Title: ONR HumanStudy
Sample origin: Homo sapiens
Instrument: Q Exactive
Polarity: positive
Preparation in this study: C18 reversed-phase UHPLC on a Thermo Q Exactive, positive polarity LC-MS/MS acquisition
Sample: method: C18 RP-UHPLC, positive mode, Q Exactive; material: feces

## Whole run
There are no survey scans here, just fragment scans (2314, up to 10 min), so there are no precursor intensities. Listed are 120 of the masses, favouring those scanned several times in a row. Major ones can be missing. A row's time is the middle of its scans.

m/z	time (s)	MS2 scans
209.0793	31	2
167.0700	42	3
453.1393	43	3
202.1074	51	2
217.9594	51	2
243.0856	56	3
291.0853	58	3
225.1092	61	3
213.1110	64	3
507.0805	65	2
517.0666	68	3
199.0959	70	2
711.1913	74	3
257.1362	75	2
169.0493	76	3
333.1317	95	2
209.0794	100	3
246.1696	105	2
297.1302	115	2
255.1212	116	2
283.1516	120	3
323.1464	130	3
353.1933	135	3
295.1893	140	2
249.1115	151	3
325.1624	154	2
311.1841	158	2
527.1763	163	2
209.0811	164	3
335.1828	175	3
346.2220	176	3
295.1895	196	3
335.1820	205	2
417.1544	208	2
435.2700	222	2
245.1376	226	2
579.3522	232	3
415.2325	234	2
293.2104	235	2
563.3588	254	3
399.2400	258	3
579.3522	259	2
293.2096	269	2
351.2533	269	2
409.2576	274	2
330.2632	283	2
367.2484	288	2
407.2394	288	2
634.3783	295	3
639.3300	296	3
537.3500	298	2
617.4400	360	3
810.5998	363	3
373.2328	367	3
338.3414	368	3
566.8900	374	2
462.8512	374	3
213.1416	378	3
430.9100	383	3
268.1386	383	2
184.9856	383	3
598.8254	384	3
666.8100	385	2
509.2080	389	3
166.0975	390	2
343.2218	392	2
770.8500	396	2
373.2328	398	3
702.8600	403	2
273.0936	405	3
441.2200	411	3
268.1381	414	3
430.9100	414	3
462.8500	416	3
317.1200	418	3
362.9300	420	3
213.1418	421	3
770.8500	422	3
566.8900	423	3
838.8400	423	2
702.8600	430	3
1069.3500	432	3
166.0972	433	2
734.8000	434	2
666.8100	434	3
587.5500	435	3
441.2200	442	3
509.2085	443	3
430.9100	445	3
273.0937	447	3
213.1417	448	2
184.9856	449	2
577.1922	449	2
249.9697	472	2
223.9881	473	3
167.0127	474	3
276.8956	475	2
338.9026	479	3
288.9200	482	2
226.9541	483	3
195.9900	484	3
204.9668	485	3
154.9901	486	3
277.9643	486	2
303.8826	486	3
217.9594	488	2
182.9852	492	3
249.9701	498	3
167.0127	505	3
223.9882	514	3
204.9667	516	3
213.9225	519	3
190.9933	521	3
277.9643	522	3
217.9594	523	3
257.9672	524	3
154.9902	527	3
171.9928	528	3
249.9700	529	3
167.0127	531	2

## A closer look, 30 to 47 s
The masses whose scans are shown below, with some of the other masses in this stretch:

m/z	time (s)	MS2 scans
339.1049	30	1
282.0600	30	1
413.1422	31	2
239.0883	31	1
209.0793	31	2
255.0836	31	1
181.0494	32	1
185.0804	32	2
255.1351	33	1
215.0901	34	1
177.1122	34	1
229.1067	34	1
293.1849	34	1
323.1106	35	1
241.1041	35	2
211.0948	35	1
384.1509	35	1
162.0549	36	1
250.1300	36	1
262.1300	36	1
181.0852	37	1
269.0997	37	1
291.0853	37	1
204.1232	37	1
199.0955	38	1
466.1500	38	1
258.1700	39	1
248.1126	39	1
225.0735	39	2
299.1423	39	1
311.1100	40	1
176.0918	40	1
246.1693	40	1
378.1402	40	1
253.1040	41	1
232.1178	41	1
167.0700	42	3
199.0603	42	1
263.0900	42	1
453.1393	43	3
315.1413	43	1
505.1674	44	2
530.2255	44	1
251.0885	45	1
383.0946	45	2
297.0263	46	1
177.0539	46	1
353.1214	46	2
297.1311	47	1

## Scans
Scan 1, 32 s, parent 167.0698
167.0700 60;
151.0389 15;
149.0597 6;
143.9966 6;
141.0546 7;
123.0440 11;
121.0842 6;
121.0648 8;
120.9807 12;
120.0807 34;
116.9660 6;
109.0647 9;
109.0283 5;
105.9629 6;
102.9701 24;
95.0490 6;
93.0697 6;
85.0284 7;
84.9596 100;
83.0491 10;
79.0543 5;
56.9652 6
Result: Small ions: 93.0697 C7H9+, 85.0284 C4H5O2+, 79.0543 C6H7+.

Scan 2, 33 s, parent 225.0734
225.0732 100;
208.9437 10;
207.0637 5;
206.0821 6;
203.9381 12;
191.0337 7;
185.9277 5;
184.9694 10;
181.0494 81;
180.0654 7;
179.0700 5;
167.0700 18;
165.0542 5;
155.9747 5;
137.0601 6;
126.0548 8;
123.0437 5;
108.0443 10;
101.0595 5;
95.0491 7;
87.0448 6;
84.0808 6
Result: Ion formula probably C9H14NaO5+. Another ion of the same compound would help confirm this.

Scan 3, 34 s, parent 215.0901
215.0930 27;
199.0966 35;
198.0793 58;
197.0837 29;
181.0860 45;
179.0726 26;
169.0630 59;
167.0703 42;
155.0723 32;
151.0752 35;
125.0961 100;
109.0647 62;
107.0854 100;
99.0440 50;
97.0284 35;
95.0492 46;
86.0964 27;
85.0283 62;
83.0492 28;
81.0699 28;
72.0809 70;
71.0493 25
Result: Precursor loses CH2O2 + H2O to 151.0752. Small ions: 107.0854 C8H11+, 85.0283 C4H5O2+, 81.0699 C6H9+, 72.0809 C4H10N+.

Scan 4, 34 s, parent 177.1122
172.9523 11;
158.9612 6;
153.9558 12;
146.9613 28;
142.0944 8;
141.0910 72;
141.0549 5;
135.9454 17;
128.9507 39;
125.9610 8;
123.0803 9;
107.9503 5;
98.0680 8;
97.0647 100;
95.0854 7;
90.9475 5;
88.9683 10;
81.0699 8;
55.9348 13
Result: C8H17O4+; most likely C8H16O4 as [M+H]+. No structure assigned. A better scan would help confirm this. Estimated probability 0.91.
Chance of each structure for C8H16O4 [M+H]+: CC(O)C1(O)CCC(O)OC1C (in silico) (0.05); 2,4,6-trimethyloxane-3,4,5-triol, CC1OC(C)C(O)C(C)(O)C1O (0.05); 2,3,5,6-tetramethyl-1,4-dioxane-2,5-diol, CC1OC(C)(O)C(C)OC1(C)O (0.04); not listed (0.86)
Annotated peaks: m/z 81.0699 C6H9+; m/z 95.0854 C7H11+; m/z 97.0647 C6H9O+; m/z 141.0910 C8H13O2+ (loss of 2 H2O)

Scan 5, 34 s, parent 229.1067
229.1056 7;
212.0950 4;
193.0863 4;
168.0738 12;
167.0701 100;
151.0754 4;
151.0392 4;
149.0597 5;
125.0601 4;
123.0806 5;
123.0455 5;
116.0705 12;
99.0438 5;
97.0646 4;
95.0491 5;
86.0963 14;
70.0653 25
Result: Small ions: 86.0963 C5H12N+, 70.0653 C4H8N+. Possible markers: 70.0653 (proline immonium).

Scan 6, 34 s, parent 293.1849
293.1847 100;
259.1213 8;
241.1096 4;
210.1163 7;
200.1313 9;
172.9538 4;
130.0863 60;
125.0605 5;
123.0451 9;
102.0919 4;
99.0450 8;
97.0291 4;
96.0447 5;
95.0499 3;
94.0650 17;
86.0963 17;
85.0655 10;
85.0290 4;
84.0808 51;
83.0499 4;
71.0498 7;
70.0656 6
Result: Ion formula C16H25N2O3+; adduct and structure open. Estimated probability 0.99. Likely class: Carboxylic acids and derivatives.
Annotated peaks: m/z 70.0656 C4H8N+; m/z 71.0498 C4H7O+; m/z 83.0499 C5H7O+; m/z 84.0808 C5H10N+; m/z 85.0290 C4H5O2+; m/z 85.0655 C5H9O+; m/z 86.0963 C5H12N+; m/z 94.0650 C6H8N+ (loss of C10H17NO3); m/z 95.0499 C6H7O+ (loss of C10H18N2O2); m/z 96.0447 C5H6NO+ (loss of C11H19NO2); m/z 97.0291 C5H5O2+ (loss of C11H20N2O); m/z 99.0450 C5H7O2+ (loss of C11H18N2O); m/z 102.0919 C5H12NO+ (loss of C11H13NO2); m/z 123.0451 C7H7O2+ (loss of C9H18N2O); m/z 125.0605 C7H9O2+ (loss of C9H16N2O); m/z 130.0863 C6H12NO2+ (loss of C10H13NO); m/z 200.1313 C13H16N2+•; m/z 210.1163 C14H14N2+•; m/z 293.1847 precursor

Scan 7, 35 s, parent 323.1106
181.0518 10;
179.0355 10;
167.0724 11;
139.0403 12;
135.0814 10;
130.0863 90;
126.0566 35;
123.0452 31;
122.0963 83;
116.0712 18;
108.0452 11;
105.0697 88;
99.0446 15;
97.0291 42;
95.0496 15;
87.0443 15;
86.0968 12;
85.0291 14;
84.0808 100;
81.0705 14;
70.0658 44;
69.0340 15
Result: Small ions: 122.0963 C8H12N+, 116.0712 C5H10NO2+, 108.0452 C6H6NO+, 105.0697 C8H9+, 99.0446 C5H7O2+, 97.0291 C5H5O2+, 95.0496 C6H7O+, 87.0443 C4H7O2+, 86.0968 C5H12N+, 85.0291 C4H5O2+, 84.0808 C5H10N+, 81.0705 C6H9+, 70.0658 C4H8N+, 69.0340 C4H5O+. Possible markers: 84.0808 (lysine or pipecolate immonium), 70.0658 (proline immonium).

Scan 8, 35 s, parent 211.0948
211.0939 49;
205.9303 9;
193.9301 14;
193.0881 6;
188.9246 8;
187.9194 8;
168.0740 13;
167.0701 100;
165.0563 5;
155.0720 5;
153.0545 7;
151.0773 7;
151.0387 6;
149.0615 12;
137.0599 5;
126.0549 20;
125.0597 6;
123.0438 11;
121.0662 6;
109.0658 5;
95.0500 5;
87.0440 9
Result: Ion formula probably C11H15O4+. A better scan would help confirm this. Estimated probability 0.75.
Annotated peaks: m/z 87.0440 C4H7O2+ (loss of C7H8O2); m/z 95.0500 C6H7O+ (loss of C5H8O3); m/z 109.0658 C7H9O+ (loss of C4H6O3); m/z 123.0438 C7H7O2+ (loss of C4H8O2); m/z 125.0597 C7H9O2+ (loss of C4H6O2); m/z 137.0599 C8H9O2+ (loss of C3H6O2); m/z 151.0387 C8H7O3+ (loss of C3H8O); m/z 153.0545 C8H9O3+ (loss of C3H6O); m/z 167.0701 C9H11O3+ (loss of C2H4O); m/z 211.0939 precursor

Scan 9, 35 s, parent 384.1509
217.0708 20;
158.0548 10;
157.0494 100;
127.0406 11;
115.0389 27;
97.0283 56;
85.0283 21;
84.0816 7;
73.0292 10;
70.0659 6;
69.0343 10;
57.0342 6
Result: C14H26NO11+; most likely C14H22O11 as [M+NH4]+. No structure assigned. Estimated probability 0.98. Likely class: Organooxygen compounds.
Annotated peaks: m/z 57.0342 C3H5O+; m/z 69.0343 C4H5O+; m/z 73.0292 C3H5O2+; m/z 85.0283 C4H5O2+; m/z 97.0283 C5H5O2+; m/z 115.0389 C5H7O3+; m/z 157.0494 C7H9O4+; m/z 217.0708 C9H13O6+ (loss of C5H13NO5)

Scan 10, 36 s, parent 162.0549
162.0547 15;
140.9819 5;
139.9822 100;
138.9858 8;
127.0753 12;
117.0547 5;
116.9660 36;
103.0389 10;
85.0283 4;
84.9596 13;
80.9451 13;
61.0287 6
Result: Likely magnesium adduct ion: MgC3H12N3OS+. Estimated probability 0.56.

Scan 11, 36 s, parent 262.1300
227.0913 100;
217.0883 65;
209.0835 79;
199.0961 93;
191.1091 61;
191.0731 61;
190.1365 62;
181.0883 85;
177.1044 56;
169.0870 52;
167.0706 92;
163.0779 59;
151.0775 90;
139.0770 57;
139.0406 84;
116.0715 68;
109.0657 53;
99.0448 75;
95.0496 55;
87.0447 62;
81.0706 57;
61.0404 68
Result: Ion formula probably C11H20NO6+. A better scan would help confirm this. Estimated probability 0.81.
Annotated peaks: m/z 81.0706 C6H9+ (loss of C5H11NO6); m/z 87.0447 C4H7O2+ (loss of C7H13NO4); m/z 95.0496 C6H7O+ (loss of C5H13NO5); m/z 99.0448 C5H7O2+ (loss of C6H13NO4); m/z 109.0657 C7H9O+ (loss of C4H11NO5); m/z 167.0706 C9H11O3+; m/z 169.0870 C9H13O3+ (loss of C2H7NO3); m/z 199.0961 C10H15O4+ (loss of CH5NO2); m/z 227.0913 C11H15O5+ (loss of H2O + NH3)

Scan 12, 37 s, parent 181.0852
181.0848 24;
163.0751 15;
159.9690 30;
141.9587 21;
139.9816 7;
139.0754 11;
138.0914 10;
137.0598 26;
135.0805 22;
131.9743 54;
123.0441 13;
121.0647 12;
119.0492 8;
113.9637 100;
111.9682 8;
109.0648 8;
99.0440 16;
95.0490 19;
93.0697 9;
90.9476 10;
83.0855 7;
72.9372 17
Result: Ion formula probably C10H13O3+. Some main peaks are unassigned, so the spectrum may be mixed.

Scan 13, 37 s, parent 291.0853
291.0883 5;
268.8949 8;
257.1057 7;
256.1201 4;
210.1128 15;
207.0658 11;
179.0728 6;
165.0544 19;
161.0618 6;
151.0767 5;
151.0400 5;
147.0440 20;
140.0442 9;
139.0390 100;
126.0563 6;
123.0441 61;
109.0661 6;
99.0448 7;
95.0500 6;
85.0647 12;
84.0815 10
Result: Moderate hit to epicatechin, Oc1cc(O)c2c(c1)OC(c1ccc(O)c(O)c1)C(O)C2; C15H14O6 as [M+H]+. The formula is firmer than the structure. The spectrum does not separate it from 3`,4,4`,5,7-Pentahydroxyflavan (Oc1cc(O)c2c(c1)OC(c1ccc(O)c(O)c1)CC2O). Class: Phenylpropanoids and polyketides > Flavonoids.
Annotated peaks: m/z 95.0500 C6H7O+ (loss of C9H8O5); m/z 123.0441 C7H7O2+ (loss of C8H8O4); m/z 139.0390 C7H7O3+ (loss of C8H8O3); m/z 147.0440 C9H7O2+ (loss of C6H8O4); m/z 151.0400 C8H7O3+ (loss of C7H8O3); m/z 165.0544 C9H9O3+ (loss of C6H6O3); m/z 207.0658 C11H11O4+ (loss of C4H4O2); m/z 291.0883 precursor

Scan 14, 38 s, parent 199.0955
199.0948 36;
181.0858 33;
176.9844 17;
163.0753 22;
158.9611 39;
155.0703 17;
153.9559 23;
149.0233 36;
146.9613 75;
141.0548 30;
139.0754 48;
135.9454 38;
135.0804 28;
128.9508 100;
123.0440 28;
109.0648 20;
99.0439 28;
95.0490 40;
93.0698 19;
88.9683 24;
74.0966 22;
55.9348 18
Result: Appears at about the same time as scan 4, and together they fit one molecule, C8H16O4, as [M+H]+ there and [M+Na]+ here. From this scan alone: C10H15O4+; most likely C10H14O4 as [M+H]+. No structure assigned.

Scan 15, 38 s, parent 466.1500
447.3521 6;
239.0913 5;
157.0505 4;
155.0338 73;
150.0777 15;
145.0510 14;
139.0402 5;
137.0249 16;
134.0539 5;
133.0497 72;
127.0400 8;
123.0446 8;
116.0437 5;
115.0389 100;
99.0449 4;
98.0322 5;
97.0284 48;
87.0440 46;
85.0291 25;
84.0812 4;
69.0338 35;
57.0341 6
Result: Small ions: 123.0446 C7H7O2+, 115.0389 C5H7O3+, 87.0440 C4H7O2+, 85.0291 C4H5O2+, 57.0341 C3H5O+.

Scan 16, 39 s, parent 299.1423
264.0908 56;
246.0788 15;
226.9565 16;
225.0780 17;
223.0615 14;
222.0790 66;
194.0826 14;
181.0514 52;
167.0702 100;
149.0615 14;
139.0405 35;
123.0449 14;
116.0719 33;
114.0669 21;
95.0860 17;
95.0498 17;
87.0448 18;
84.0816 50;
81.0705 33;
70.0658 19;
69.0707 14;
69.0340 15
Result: Small ions: 123.0449 C7H7O2+, 95.0860 C7H11+, 95.0498 C6H7O+, 87.0448 C4H7O2+, 84.0816 C5H10N+, 81.0705 C6H9+, 70.0658 C4H8N+, 69.0707 C5H9+, 69.0340 C4H5O+. Possible markers: 84.0816 (lysine or pipecolate immonium), 70.0658 (proline immonium).

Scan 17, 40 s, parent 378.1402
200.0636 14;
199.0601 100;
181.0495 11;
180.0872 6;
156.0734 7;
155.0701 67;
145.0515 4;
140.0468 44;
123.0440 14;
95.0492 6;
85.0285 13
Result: Glucosyringic acid, COc1cc(C(=O)O)cc(OC)c1OC1OC(CO)C(O)C(O)C1O or a close isomer (C15H20O10, [M+NH4]+). Estimated probability 0.94. Likely class: Tannins.
Chance of each structure for C15H20O10 [M+NH4]+: Glucosyringic acid, COc1cc(C(=O)O)cc(OC)c1OC1OC(CO)C(O)C(O)C1O (0.40); Benzoic acid + 1O, 2MeO, O-Hex, COc1cc(C(=O)OC2OC(CO)C(O)C(O)C2O)cc(OC)c1O (0.12); not listed (0.48)
Annotated peaks: m/z 85.0285 C4H5O2+; m/z 95.0492 C6H7O+; m/z 123.0440 C7H7O2+; m/z 140.0468 C7H8O3+•; m/z 155.0701 C8H11O3+; m/z 180.0872 C6H14NO5+ (loss of C9H10O5); m/z 181.0495 C9H9O4+ (loss of C6H15NO6); m/z 199.0601 C9H11O5+ (loss of C6H13NO5)

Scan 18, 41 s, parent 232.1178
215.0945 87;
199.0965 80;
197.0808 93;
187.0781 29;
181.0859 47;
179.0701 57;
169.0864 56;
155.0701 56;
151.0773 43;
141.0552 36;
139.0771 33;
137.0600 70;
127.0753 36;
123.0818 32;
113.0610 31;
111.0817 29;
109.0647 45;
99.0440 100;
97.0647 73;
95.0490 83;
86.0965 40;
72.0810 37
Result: Ion formula C10H18NO5+; adduct and structure open. Estimated probability 1.00.
Annotated peaks: m/z 95.0490 C6H7O+ (loss of C4H11NO4); m/z 97.0647 C6H9O+ (loss of C4H9NO4); m/z 99.0440 C5H7O2+ (loss of C5H11NO3); m/z 109.0647 C7H9O+ (loss of C3H9NO4); m/z 127.0753 C7H11O2+ (loss of C3H7NO3); m/z 137.0600 C8H9O2+; m/z 141.0552 C7H9O3+ (loss of C3H9NO2); m/z 155.0701 C8H11O3+ (loss of C2H7NO2); m/z 169.0864 C9H13O3+ (loss of CH5NO2); m/z 179.0701 C10H11O3+ (loss of 2 H2O + NH3); m/z 197.0808 C10H13O4+ (loss of H2O + NH3)

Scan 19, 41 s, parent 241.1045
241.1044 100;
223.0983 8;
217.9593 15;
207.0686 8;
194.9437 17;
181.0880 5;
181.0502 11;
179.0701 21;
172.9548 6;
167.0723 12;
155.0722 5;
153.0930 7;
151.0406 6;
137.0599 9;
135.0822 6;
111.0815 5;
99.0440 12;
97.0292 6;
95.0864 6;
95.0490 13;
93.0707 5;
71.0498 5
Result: Ion formula probably C10H18NaO5+. The call may need more than this one scan.

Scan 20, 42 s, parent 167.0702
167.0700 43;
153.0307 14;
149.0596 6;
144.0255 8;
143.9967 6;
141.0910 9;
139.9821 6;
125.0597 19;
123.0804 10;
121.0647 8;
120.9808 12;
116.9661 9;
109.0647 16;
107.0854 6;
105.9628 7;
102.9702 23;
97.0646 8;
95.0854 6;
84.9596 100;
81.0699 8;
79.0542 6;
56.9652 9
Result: Ion formula C9H11O3+; adduct and structure open. Some main peaks are unassigned, so the spectrum may be mixed.

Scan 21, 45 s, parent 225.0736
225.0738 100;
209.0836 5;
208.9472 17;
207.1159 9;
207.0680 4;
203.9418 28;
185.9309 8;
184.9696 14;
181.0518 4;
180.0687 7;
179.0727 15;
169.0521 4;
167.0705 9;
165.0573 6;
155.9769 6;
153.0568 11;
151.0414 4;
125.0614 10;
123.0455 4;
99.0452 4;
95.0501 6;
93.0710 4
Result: Ion formula probably C9H14NaO5+. Another ion of the same compound would help confirm this.

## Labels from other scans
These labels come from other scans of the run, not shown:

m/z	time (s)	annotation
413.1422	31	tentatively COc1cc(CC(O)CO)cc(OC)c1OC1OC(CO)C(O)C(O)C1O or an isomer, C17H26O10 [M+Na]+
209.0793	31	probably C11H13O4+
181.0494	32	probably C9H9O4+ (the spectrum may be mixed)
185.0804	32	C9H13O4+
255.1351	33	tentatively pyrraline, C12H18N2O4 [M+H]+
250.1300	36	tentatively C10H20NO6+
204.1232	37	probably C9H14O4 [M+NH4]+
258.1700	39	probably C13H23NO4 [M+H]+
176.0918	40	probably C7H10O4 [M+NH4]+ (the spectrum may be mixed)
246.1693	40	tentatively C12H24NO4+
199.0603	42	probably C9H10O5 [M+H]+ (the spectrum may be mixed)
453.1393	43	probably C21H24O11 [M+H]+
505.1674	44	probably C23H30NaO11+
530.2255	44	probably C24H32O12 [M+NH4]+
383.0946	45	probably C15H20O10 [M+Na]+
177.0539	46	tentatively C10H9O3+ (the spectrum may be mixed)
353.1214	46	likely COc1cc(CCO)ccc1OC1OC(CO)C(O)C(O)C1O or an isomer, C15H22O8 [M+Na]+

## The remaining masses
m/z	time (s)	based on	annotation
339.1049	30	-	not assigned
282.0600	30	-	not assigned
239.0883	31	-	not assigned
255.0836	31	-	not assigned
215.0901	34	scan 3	not assigned
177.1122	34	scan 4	probably C8H16O4 [M+H]+
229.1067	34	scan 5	not assigned
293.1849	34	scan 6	C16H25N2O3+
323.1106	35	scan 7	not assigned
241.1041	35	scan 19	tentatively C10H18NaO5+
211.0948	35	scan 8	tentatively C11H15O4+
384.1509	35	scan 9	probably C14H22O11 [M+NH4]+
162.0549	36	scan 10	probably a magnesium adduct ion
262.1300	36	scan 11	tentatively C11H20NO6+
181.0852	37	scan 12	tentatively C10H13O3+ (the spectrum may be mixed)
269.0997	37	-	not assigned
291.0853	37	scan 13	tentatively epicatechin or an isomer, C15H14O6 [M+H]+
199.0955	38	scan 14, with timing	probably C10H14O4 [M+H]+, though it may just be [M+Na]+ of the molecule that gives 177.1122 (C8H16O4)
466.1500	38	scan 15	not assigned
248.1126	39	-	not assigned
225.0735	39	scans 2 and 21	tentatively C9H14NaO5+
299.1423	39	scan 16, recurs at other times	not assigned (perhaps background, or a peak's tail)
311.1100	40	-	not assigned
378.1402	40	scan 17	Glucosyringic acid or an isomer, C15H20O10 [M+NH4]+
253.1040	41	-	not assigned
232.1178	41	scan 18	C10H18NO5+
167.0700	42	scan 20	probably C9H11O3+ (the spectrum may be mixed)
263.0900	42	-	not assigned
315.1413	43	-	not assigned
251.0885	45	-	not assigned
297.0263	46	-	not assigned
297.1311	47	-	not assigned